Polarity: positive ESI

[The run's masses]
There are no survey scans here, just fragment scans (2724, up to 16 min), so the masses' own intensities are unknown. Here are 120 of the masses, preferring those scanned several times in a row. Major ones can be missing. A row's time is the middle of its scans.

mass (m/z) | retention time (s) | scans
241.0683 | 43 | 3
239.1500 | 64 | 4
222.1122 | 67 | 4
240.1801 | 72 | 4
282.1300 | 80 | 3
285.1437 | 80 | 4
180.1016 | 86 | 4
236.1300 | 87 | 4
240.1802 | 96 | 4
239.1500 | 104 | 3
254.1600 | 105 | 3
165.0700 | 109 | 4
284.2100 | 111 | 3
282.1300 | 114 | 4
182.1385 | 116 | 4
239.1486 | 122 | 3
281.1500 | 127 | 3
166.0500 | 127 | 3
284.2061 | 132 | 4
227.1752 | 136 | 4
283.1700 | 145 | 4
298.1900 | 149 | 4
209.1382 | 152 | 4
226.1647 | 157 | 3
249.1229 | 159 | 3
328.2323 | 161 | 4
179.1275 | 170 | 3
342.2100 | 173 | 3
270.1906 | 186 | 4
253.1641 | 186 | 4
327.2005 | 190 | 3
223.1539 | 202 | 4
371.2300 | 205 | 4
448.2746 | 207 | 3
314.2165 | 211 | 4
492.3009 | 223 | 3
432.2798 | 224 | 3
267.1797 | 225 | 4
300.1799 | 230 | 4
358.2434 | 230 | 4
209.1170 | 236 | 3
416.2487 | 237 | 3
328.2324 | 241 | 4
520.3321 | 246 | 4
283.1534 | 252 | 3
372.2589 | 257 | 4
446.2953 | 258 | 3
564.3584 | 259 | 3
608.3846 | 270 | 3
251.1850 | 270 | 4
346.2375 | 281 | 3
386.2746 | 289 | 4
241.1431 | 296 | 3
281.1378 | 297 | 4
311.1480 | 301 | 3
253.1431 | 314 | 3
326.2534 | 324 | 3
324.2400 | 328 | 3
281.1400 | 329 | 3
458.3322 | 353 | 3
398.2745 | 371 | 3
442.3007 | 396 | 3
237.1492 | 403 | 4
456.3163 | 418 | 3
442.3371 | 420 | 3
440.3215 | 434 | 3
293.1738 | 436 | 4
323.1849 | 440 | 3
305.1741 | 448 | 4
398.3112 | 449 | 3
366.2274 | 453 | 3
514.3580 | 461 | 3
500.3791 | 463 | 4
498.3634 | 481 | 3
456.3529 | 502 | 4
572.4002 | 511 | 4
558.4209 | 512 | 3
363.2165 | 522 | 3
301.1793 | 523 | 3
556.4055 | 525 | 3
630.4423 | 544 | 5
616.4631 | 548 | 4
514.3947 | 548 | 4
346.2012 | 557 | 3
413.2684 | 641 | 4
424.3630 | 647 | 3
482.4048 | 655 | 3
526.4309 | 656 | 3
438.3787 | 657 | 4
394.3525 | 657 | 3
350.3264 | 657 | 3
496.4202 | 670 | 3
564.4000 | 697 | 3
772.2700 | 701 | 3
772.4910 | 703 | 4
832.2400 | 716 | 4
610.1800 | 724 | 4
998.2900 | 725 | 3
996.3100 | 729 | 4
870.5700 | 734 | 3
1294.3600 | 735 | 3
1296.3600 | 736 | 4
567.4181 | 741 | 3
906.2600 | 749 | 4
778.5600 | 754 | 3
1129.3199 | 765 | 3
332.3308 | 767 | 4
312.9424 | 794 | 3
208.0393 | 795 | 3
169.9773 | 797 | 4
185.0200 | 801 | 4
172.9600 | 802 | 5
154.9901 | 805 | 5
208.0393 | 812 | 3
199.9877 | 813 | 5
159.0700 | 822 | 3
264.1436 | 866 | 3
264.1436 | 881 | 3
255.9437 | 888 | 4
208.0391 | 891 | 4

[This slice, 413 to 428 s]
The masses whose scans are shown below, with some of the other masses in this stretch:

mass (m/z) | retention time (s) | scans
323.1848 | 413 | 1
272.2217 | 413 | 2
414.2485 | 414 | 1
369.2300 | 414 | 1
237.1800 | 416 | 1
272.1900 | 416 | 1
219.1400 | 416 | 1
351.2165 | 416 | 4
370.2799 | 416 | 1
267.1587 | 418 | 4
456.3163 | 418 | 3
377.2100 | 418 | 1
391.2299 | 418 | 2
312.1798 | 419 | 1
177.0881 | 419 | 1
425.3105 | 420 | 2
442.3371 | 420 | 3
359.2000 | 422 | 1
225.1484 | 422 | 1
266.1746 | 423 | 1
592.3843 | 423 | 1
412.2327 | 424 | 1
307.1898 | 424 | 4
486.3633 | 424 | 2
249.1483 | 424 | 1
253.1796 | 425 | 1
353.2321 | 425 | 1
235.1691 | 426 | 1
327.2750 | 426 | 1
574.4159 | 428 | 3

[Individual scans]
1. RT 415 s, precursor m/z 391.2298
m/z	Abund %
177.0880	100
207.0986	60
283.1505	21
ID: [M+H]+ of Hexa(methoxymethyl)melamine (C15H30N6O6); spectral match. COCN(COC)c1nc(N(COC)COC)nc(N(COC)COC)n1.
Assigned peaks: 207.0986 C8H11N6O+; 177.0880 C7H9N6+

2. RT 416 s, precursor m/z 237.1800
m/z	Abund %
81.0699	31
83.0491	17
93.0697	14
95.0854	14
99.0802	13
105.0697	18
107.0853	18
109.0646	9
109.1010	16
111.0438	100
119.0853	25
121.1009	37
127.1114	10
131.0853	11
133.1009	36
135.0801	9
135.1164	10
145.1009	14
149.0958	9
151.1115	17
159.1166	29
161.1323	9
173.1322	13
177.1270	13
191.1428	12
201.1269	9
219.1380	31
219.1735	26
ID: Unassigned.

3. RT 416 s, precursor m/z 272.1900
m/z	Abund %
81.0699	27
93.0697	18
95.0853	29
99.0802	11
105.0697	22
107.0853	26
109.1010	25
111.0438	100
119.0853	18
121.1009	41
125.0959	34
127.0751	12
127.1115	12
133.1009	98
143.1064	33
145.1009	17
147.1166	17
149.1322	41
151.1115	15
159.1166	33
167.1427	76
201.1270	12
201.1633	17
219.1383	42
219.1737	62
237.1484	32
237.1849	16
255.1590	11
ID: Low-mass fragments fit 149.1322 C11H17+, 109.1010 C8H13+, 107.0853 C8H11+, 95.0853 C7H11+, 93.0697 C7H9+, 81.0699 C6H9+.

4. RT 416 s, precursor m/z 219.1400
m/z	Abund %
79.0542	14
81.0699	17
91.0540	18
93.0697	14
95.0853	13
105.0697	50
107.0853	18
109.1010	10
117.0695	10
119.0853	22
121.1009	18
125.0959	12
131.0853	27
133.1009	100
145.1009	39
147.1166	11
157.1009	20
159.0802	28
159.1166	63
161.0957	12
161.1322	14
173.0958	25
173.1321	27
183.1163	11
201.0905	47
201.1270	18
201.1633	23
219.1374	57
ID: Ion formula C14H19O2+; adduct and structure open. Confidence 0.92.
Assigned peaks: 219.1374 C14H19O2+ (precursor); 201.1270 C14H17O+ loss of H2O; 183.1163 C14H15+ loss of 2 H2O; 173.1321 C13H17+ loss of CH2O2; 173.0958 C12H13O+ loss of C2H6O; 161.1322 C12H17+ loss of C2H2O2; 161.0957 C11H13O+ loss of C3H6O; 159.0802 C11H11O+ loss of C3H8O; 157.1009 C12H13+ loss of C2H6O2; 131.0853 C10H11+ loss of C4H8O2; 125.0959 C8H13O+ loss of C6H6O; 119.0853 C9H11+ loss of C5H8O2; 117.0695 C9H9+ loss of C5H10O2; 109.1010 C8H13+ loss of C6H6O2; 107.0853 C8H11+ loss of C6H8O2; 105.0697 C8H9+ loss of C6H10O2; 95.0853 C7H11+ loss of C7H8O2; 93.0697 C7H9+ loss of C7H10O2; 91.0540 C7H7+ loss of C7H12O2; 81.0699 C6H9+ loss of C8H10O2; 79.0542 C6H7+ loss of C8H12O2

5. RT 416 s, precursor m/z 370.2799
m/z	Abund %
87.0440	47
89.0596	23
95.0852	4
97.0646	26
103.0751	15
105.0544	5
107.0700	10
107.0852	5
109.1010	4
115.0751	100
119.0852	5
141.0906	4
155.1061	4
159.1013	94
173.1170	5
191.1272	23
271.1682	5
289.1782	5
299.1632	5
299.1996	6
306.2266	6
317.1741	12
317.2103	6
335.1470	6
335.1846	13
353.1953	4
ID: Best ion formula, uncertain: C17H40NO7+. Confidence 0.59.
Assigned peaks: 306.2266 C15H32NO5+; 191.1272 C9H19O4+; 173.1170 C9H17O3+; 159.1013 C8H15O3+; 155.1061 C9H15O2+; 141.0906 C8H13O2+; 119.0852 C9H11+; 115.0751 C6H11O2+; 109.1010 C8H13+; 107.0852 C8H11+; 107.0700 C4H11O3+; 105.0544 C4H9O3+; 103.0751 C5H11O2+; 97.0646 C6H9O+; 95.0852 C7H11+; 89.0596 C4H9O2+; 87.0440 C4H7O2+

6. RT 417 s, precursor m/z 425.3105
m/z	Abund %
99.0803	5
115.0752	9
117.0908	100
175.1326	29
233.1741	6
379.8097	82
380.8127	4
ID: Likely PPG (7), CC(O)COC(C)COC(C)COC(C)COC(C)COC(C)COC(C)CO or a close isomer (C21H44O8, [M+H]+). Confidence 0.78. Class: Organooxygen compounds.
Candidates for C21H44O8 [M+H]+, with the chance of each: PPG (7), CC(O)COC(C)COC(C)COC(C)COC(C)COC(C)COC(C)CO: 40%; OCCCOCCCOCCCOCCCOCCCOCCCOCCCO: 4%; something else: 56%
Assigned peaks: 233.1741 C12H25O4+ loss of C9H20O4; 175.1326 C9H19O3+; 117.0908 C6H13O2+; 115.0752 C6H11O2+; 99.0803 C6H11O+

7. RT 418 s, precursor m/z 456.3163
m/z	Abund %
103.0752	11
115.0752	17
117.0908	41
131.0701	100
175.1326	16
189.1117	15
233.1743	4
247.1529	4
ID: Ion C21H46NO9+, likely [M+NH4]+ of C21H42O9; structure open. Confidence 0.96.
Candidates for C21H42O9 [M+NH4]+, with the chance of each: CC(O)COC(C)COC(C)COC(C)COC(C)COC(C)COC(C)C(=O)O (in silico): 19%; CC(O)COC(C)COC(C)COC(C)COC(C)COC(C)COCCC(=O)O: 8%; something else: 73%
Assigned peaks: 247.1529 C12H23O5+; 233.1743 C12H25O4+; 189.1117 C9H17O4+; 175.1326 C9H19O3+; 131.0701 C6H11O3+; 117.0908 C6H13O2+; 115.0752 C6H11O2+; 103.0752 C5H11O2+

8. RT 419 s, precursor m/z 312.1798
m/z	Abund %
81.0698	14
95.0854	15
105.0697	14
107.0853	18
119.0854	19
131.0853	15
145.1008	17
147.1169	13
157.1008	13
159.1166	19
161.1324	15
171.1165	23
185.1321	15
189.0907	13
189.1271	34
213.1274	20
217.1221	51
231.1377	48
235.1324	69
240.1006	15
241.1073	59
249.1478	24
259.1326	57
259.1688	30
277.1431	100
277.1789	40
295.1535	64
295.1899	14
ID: Ion C16H26NO5+, likely [M+NH4]+ of C16H22O5; structure open. Confidence 0.97.
Assigned peaks: 295.1535 C16H23O5+ loss of NH3; 277.1431 C16H21O4+ loss of H2O + NH3; 259.1326 C16H19O3+ loss of 2 H2O + NH3; 249.1478 C15H21O3+ loss of CH5NO2; 241.1073 C12H17O5+ loss of C4H9N; 235.1324 C14H19O3+ loss of C2H7NO2; 231.1377 C15H19O2+; 217.1221 C14H17O2+; 213.1274 C15H17O+; 189.1271 C13H17O+ loss of C3H9NO4; 185.1321 C14H17+; 171.1165 C13H15+; 161.1324 C12H17+ loss of C4H9NO5; 157.1008 C12H13+; 131.0853 C10H11+ loss of C6H15NO5; 119.0854 C9H11+ loss of C7H15NO5; 107.0853 C8H11+; 105.0697 C8H9+; 95.0854 C7H11+; 81.0698 C6H9+

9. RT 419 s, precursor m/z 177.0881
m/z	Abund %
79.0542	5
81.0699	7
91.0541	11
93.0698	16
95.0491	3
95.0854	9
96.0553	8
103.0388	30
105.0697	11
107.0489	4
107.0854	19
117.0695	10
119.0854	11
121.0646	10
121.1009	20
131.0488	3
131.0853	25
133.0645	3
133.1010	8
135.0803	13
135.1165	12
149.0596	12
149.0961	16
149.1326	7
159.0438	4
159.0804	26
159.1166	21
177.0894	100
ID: Best ion formula, uncertain: C7H9N6+. Possibly formed in the source.

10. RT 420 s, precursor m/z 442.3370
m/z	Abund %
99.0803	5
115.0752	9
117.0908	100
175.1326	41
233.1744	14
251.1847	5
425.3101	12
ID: Comes out with scan 6, and together they fit one molecule, C21H44O8, as [M+H]+ there and [M+NH4]+ here. [M+NH4]+ of C21H44O8, probably PPG (7), CC(O)COC(C)COC(C)COC(C)COC(C)COC(C)COC(C)CO. Confidence 0.76. Class: Organooxygen compounds.
Candidates for C21H44O8 [M+NH4]+, with the chance of each: PPG (7), CC(O)COC(C)COC(C)COC(C)COC(C)COC(C)COC(C)CO: 76%; CC(O)COCC(C)OCC(C)OCC(C)OCC(C)OCC(C)OCC(C)O: 4%; something else: 20%
Assigned peaks: 425.3101 C21H45O8+ loss of NH3; 251.1847 C12H27O5+ loss of C9H21NO3; 233.1744 C12H25O4+; 175.1326 C9H19O3+; 117.0908 C6H13O2+; 115.0752 C6H11O2+; 99.0803 C6H11O+

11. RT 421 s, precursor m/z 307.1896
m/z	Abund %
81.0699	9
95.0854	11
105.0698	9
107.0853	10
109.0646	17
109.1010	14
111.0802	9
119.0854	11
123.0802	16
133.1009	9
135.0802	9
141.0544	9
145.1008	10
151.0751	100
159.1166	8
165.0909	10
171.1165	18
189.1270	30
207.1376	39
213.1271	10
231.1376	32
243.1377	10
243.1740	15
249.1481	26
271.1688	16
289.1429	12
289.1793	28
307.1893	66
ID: Ion formula C18H27O4+; adduct and structure open. Confidence 1.00.
Assigned peaks: 307.1893 C18H27O4+ (precursor); 289.1793 C18H25O3+ loss of H2O; 271.1688 C18H23O2+ loss of 2 H2O; 249.1481 C15H21O3+ loss of C3H6O; 243.1740 C17H23O+ loss of CH2O2 + H2O; 243.1377 C16H19O2+; 231.1376 C15H19O2+ loss of C3H8O2; 213.1271 C15H17O+; 207.1376 C13H19O2+ loss of C5H8O2; 189.1270 C13H17O+ loss of C5H10O3; 171.1165 C13H15+ loss of C5H12O4; 165.0909 C10H13O2+ loss of C8H14O2; 151.0751 C9H11O2+ loss of C9H16O2; 141.0544 C7H9O3+ loss of C11H18O; 135.0802 C9H11O+ loss of C9H16O3; 123.0802 C8H11O+ loss of C10H16O3; 119.0854 C9H11+ loss of C9H16O4; 111.0802 C7H11O+ loss of C11H16O3; 109.1010 C8H13+ loss of C10H14O4; 109.0646 C7H9O+ loss of C11H18O3; 107.0853 C8H11+; 105.0698 C8H9+; 95.0854 C7H11+; 81.0699 C6H9+

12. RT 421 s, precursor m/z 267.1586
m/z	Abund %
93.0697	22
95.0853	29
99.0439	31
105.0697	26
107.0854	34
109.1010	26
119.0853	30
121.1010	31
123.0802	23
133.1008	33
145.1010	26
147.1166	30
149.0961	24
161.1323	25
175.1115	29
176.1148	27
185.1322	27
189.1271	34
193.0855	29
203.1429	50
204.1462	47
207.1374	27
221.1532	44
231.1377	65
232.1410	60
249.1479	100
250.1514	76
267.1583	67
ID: Ion C15H23O4+, likely [M+H]+ of C15H22O4; structure open. Confidence 0.84.
Assigned peaks: 267.1583 C15H23O4+ (precursor); 249.1479 C15H21O3+ loss of H2O; 231.1377 C15H19O2+ loss of 2 H2O; 221.1532 C14H21O2+ loss of CH2O2; 207.1374 C13H19O2+ loss of C2H4O2; 203.1429 C14H19O+ loss of CH2O2 + H2O; 193.0855 C11H13O3+ loss of C4H10O; 189.1271 C13H17O+ loss of C2H6O3; 185.1322 C14H17+; 175.1115 C12H15O+ loss of C3H8O3; 161.1323 C12H17+ loss of C3H6O4; 149.0961 C10H13O+ loss of C5H10O3; 123.0802 C8H11O+ loss of C7H12O3; 119.0853 C9H11+ loss of C6H12O4; 109.1010 C8H13+ loss of C7H10O4; 107.0854 C8H11+ loss of C7H12O4; 105.0697 C8H9+ loss of C7H14O4; 99.0439 C5H7O2+ loss of C10H16O2; 95.0853 C7H11+ loss of C8H12O4; 93.0697 C7H9+ loss of C8H14O4

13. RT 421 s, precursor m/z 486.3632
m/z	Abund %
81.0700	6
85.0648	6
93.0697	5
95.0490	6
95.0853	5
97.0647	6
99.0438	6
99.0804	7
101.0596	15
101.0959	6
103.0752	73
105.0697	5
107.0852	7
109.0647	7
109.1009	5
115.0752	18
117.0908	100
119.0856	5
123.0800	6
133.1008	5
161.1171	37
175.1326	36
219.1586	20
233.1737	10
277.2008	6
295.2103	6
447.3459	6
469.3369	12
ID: Ion C23H52NO9+, likely [M+NH4]+ of C23H48O9; structure open. Confidence 0.99.
Candidates for C23H48O9 [M+NH4]+, with the chance of each: CC(O)COC(C)COC(C)COC(C)COC(C)COC(C)COC(C)COCCO (in silico): 6%; CC(CO)OCC(C)OCC(C)OCC(C)OCC(C)OCC(C)OCC(C)OCCO (in silico): 5%; something else: 89%
Assigned peaks: 469.3369 C23H49O9+ loss of NH3; 295.2103 C14H31O6+ loss of C9H21NO3; 233.1737 C12H25O4+; 219.1586 C11H23O4+; 175.1326 C9H19O3+; 161.1171 C8H17O3+; 123.0800 C8H11O+; 119.0856 C9H11+; 117.0908 C6H13O2+; 115.0752 C6H11O2+; 109.1009 C8H13+; 109.0647 C7H9O+; 107.0852 C8H11+; 105.0697 C8H9+; 103.0752 C5H11O2+; 101.0959 C6H13O+; 101.0596 C5H9O2+; 99.0804 C6H11O+; 99.0438 C5H7O2+; 97.0647 C6H9O+; 95.0853 C7H11+; 95.0490 C6H7O+; 93.0697 C7H9+; 85.0648 C5H9O+; 81.0700 C6H9+

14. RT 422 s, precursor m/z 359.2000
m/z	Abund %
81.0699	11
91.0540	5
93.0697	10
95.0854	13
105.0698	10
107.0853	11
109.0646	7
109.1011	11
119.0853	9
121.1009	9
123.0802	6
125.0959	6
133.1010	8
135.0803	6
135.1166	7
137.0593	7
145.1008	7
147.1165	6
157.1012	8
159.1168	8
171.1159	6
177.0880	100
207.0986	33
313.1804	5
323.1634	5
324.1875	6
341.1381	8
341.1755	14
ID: Low-mass fragments fit 171.1159 C13H15+, 157.1012 C12H13+, 135.1166 C10H15+, 135.0803 C9H11O+, 125.0959 C8H13O+, 123.0802 C8H11O+, 119.0853 C9H11+, 109.1011 C8H13+, 109.0646 C7H9O+, 107.0853 C8H11+, 105.0698 C8H9+, 95.0854 C7H11+, 93.0697 C7H9+, 91.0540 C7H7+, 81.0699 C6H9+.

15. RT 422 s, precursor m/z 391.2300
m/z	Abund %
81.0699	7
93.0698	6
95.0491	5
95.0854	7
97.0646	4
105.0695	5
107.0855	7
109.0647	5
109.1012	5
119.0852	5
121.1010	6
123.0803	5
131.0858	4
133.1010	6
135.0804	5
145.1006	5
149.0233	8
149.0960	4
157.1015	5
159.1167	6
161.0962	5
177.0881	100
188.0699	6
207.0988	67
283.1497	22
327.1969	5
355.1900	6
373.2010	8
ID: [M+H]+ of C15H30N6O6; best candidate, uncertain: Hexa(methoxymethyl)melamine, COCN(COC)c1nc(N(COC)COC)nc(N(COC)COC)n1. Confidence 0.60. Class: Organonitrogen compounds.
Candidates for C15H30N6O6 [M+H]+, with the chance of each: Hexa(methoxymethyl)melamine, COCN(COC)c1nc(N(COC)COC)nc(N(COC)COC)n1: 60%; COCN(Cc1nc(N(COC)COC)nc(N(COC)COC)n1)OC: 3%; something else: 37%
Assigned peaks: 207.0988 C8H11N6O+; 188.0699 C11H10NO2+; 177.0881 C7H9N6+; 161.0962 C11H13O+; 149.0960 C10H13O+; 149.0233 C8H5O3+; 135.0804 C9H11O+; 131.0858 C10H11+; 123.0803 C8H11O+; 119.0852 C9H11+; 109.1012 C8H13+; 109.0647 C7H9O+; 107.0855 C8H11+; 105.0695 C8H9+; 97.0646 C6H9O+; 95.0854 C7H11+; 95.0491 C6H7O+; 93.0698 C7H9+; 81.0699 C6H9+

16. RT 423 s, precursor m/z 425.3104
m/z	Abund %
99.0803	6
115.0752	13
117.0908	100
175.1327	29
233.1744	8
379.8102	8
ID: Likely PPG (7), CC(O)COC(C)COC(C)COC(C)COC(C)COC(C)COC(C)CO or a close isomer (C21H44O8, [M+H]+). Confidence 0.76. Class: Organooxygen compounds.
Candidates for C21H44O8 [M+H]+, with the chance of each: PPG (7), CC(O)COC(C)COC(C)COC(C)COC(C)COC(C)COC(C)CO: 33%; OCCCOCCCOCCCOCCCOCCCOCCCOCCCO: 5%; CC(O)COCC(C)OCC(C)OCC(C)OCC(C)OCC(C)OCC(C)O: 4%; something else: 58%
Assigned peaks: 233.1744 C12H25O4+ loss of C9H20O4; 175.1327 C9H19O3+; 117.0908 C6H13O2+; 115.0752 C6H11O2+; 99.0803 C6H11O+

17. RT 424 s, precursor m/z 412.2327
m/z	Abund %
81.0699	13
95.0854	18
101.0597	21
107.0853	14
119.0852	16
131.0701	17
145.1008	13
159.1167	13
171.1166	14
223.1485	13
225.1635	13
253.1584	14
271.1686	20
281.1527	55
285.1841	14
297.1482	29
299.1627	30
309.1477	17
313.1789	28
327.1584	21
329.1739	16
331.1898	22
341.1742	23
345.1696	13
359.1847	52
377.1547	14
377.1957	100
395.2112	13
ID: Ion C21H34NO7+, likely [M+NH4]+ of C21H30O7; structure open. Confidence 0.99.
Assigned peaks: 377.1957 C21H29O6+ loss of H2O + NH3; 359.1847 C21H27O5+ loss of 2 H2O + NH3; 345.1696 C20H25O5+; 341.1742 C21H25O4+; 331.1898 C20H27O4+; 329.1739 C20H25O4+; 327.1584 C20H23O4+; 313.1789 C20H25O3+; 309.1477 C20H21O3+; 299.1627 C19H23O3+; 297.1482 C19H21O3+; 285.1841 C19H25O2+; 281.1527 C19H21O2+; 271.1686 C18H23O2+; 253.1584 C18H21O+; 225.1635 C17H21+; 223.1485 C17H19+; 171.1166 C13H15+; 131.0701 C6H11O3+; 119.0852 C9H11+; 107.0853 C8H11+; 101.0597 C5H9O2+; 95.0854 C7H11+; 81.0699 C6H9+

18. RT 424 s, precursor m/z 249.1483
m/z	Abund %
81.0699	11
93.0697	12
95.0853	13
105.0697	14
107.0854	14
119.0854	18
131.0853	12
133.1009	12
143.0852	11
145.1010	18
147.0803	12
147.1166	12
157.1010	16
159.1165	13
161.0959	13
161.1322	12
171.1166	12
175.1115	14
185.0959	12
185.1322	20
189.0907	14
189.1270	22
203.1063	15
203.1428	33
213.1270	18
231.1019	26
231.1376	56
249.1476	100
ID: Ion C15H21O3+, likely [M+H]+ of C15H20O3; structure open. Confidence 0.81. Class: Prenol lipids.
Assigned peaks: 249.1476 C15H21O3+ (precursor); 231.1376 C15H19O2+ loss of H2O; 213.1270 C15H17O+ loss of 2 H2O; 203.1428 C14H19O+ loss of CH2O2; 203.1063 C13H15O2+ loss of C2H6O; 189.1270 C13H17O+ loss of C2H4O2; 189.0907 C12H13O2+ loss of C3H8O; 185.1322 C14H17+ loss of CH2O2 + H2O; 185.0959 C13H13O+; 175.1115 C12H15O+ loss of C3H6O2; 171.1166 C13H15+ loss of C2H6O3; 161.1322 C12H17+ loss of C3H4O3; 161.0959 C11H13O+ loss of C4H8O2; 157.1010 C12H13+ loss of C3H8O3; 147.0803 C10H11O+ loss of C5H10O2; 143.0852 C11H11+ loss of C4H10O3; 131.0853 C10H11+ loss of C5H10O3; 119.0854 C9H11+ loss of C6H10O3; 107.0854 C8H11+ loss of C7H10O3; 105.0697 C8H9+ loss of C7H12O3; 95.0853 C7H11+ loss of C8H10O3; 93.0697 C7H9+ loss of C8H12O3; 81.0699 C6H9+ loss of C9H12O3

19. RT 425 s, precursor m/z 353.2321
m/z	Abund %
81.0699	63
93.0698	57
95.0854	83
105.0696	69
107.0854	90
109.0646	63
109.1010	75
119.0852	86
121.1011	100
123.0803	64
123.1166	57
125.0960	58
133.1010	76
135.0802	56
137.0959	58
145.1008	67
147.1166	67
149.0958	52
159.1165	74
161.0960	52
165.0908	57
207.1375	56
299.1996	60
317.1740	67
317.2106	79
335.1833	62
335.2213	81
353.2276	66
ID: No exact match. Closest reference: FA 18:2;O3 ([M+H-H2O]+ 311.2217), shifted by +42.0106 (+C2H2O). That gives C20H33O5+. The link is tentative.
Assigned peaks: 353.2276 C20H33O5+ (precursor); 335.2213 C20H31O4+ loss of H2O; 317.2106 C20H29O3+ loss of 2 H2O; 299.1996 C20H27O2+ loss of 3 H2O; 207.1375 C13H19O2+ loss of C7H14O3; 165.0908 C10H13O2+ loss of C10H20O3; 161.0960 C11H13O+ loss of C9H20O4; 149.0958 C10H13O+; 137.0959 C9H13O+; 135.0802 C9H11O+; 125.0960 C8H13O+; 123.1166 C9H15+; 123.0803 C8H11O+; 119.0852 C9H11+; 109.1010 C8H13+; 109.0646 C7H9O+; 107.0854 C8H11+; 105.0696 C8H9+; 95.0854 C7H11+; 93.0698 C7H9+; 81.0699 C6H9+

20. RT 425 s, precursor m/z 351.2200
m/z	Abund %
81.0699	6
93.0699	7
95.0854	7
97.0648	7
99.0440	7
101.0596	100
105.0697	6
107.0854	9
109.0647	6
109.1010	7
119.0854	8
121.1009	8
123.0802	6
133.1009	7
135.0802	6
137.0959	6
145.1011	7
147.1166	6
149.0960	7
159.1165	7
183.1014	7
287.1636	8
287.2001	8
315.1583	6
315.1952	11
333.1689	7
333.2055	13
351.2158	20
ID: Low-mass fragments fit 149.0960 C10H13O+, 137.0959 C9H13O+, 135.0802 C9H11O+, 123.0802 C8H11O+, 119.0854 C9H11+, 109.1010 C8H13+, 109.0647 C7H9O+, 107.0854 C8H11+, 105.0697 C8H9+, 101.0596 C5H9O2+, 99.0440 C5H7O2+, 97.0648 C6H9O+, 95.0854 C7H11+, 93.0699 C7H9+, 81.0699 C6H9+. Ranked ion formulas (unconfirmed): C17H35O5S+, score 0.17.

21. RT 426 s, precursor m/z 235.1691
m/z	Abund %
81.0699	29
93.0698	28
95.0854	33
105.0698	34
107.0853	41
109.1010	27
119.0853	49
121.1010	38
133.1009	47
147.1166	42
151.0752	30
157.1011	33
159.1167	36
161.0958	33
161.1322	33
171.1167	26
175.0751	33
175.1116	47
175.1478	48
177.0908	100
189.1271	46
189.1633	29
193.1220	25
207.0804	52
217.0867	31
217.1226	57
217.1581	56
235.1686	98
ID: Ion formula C15H23O2+; adduct and structure open. Confidence 1.00.
Assigned peaks: 235.1686 C15H23O2+ (precursor); 217.1581 C15H21O+ loss of H2O; 193.1220 C12H17O2+ loss of C3H6; 189.1633 C14H21+ loss of CH2O2; 189.1271 C13H17O+ loss of C2H6O; 177.0908 C11H13O2+ loss of C4H10; 175.1478 C13H19+ loss of C2H4O2; 175.1116 C12H15O+ loss of C3H8O; 171.1167 C13H15+; 161.1322 C12H17+ loss of C3H6O2; 161.0958 C11H13O+ loss of C4H10O; 157.1011 C12H13+; 151.0752 C9H11O2+ loss of C6H12; 119.0853 C9H11+ loss of C6H12O2; 109.1010 C8H13+ loss of C7H10O2; 107.0853 C8H11+ loss of C7H12O2; 105.0698 C8H9+ loss of C7H14O2; 95.0854 C7H11+ loss of C8H12O2; 93.0698 C7H9+ loss of C8H14O2; 81.0699 C6H9+ loss of C9H14O2

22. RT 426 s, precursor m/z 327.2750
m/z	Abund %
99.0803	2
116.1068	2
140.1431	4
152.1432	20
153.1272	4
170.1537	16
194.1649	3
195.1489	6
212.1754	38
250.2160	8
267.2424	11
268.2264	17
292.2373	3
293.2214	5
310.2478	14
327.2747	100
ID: Ion C17H35N4O2+, likely [M+H]+ of C17H34N4O2; structure open. Confidence 0.98.
Assigned peaks: 327.2747 C17H35N4O2+ (precursor); 310.2478 C17H32N3O2+ loss of NH3; 292.2373 C17H30N3O+ loss of H2O + NH3; 268.2264 C16H30NO2+ loss of CH5N3; 267.2424 C16H31N2O+ loss of CH4N2O; 250.2160 C16H28NO+ loss of CH7N3O; 212.1754 C11H22N3O+ loss of C6H13NO; 195.1489 C11H19N2O+ loss of C6H16N2O; 194.1649 C11H20N3+ loss of C6H15NO2; 170.1537 C10H20NO+ loss of C7H15N3O; 153.1272 C10H17O+ loss of C7H18N4O; 152.1432 C10H18N+ loss of C7H17N3O2; 140.1431 C9H18N+ loss of C8H17N3O2; 116.1068 C6H14NO+; 99.0803 C6H11O+

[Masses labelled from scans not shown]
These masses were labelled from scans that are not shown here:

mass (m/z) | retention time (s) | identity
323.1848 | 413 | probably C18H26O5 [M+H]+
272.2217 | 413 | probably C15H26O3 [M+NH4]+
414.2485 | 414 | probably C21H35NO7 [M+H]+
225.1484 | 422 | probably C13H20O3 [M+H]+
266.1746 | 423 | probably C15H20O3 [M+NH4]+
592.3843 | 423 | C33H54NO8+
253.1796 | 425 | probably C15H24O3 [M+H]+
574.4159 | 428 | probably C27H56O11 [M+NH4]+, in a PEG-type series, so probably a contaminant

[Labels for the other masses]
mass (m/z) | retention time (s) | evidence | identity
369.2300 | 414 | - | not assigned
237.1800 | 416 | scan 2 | not assigned
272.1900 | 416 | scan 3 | not assigned
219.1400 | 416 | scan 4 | C14H19O2+
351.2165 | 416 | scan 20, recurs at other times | not assigned (perhaps background, or a peak's tail)
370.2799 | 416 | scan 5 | tentatively C17H40NO7+
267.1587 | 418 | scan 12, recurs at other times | probably C15H22O4 [M+H]+ (perhaps background, or a peak's tail)
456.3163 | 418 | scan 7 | probably C21H42O9 [M+NH4]+
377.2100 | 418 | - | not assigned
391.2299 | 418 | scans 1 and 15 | putatively Hexa(methoxymethyl)melamine, C15H30N6O6 [M+H]+, usually a lab contaminant
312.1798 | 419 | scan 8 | probably C16H22O5 [M+NH4]+
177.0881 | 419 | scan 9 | tentatively C7H9N6+
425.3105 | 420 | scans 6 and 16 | likely PPG (7) or an isomer, C21H44O8 [M+H]+, usually a lab contaminant
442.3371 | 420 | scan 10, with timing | probably [M+NH4]+ of the molecule that gives 425.3105 (likely PPG (7) or an isomer), usually a lab contaminant
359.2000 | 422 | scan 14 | not assigned
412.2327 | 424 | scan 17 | probably C21H30O7 [M+NH4]+
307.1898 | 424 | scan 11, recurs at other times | C18H27O4+ (perhaps background, or a peak's tail)
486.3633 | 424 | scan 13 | probably C23H48O9 [M+NH4]+, in a PEG-type series, so probably a contaminant
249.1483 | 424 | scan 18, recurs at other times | probably C15H20O3 [M+H]+ (perhaps background, or a peak's tail)
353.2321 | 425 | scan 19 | C20H33O5+
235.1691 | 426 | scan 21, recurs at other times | C15H23O2+ (perhaps background, or a peak's tail)
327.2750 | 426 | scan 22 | probably C17H34N4O2 [M+H]+

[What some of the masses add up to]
- At 420 s, 2 masses probably come from one molecule, likely PPG (7) or an isomer (C21H44O8), usually a lab contaminant: 425.3105 [M+H]+ and 442.3371 [M+NH4]+.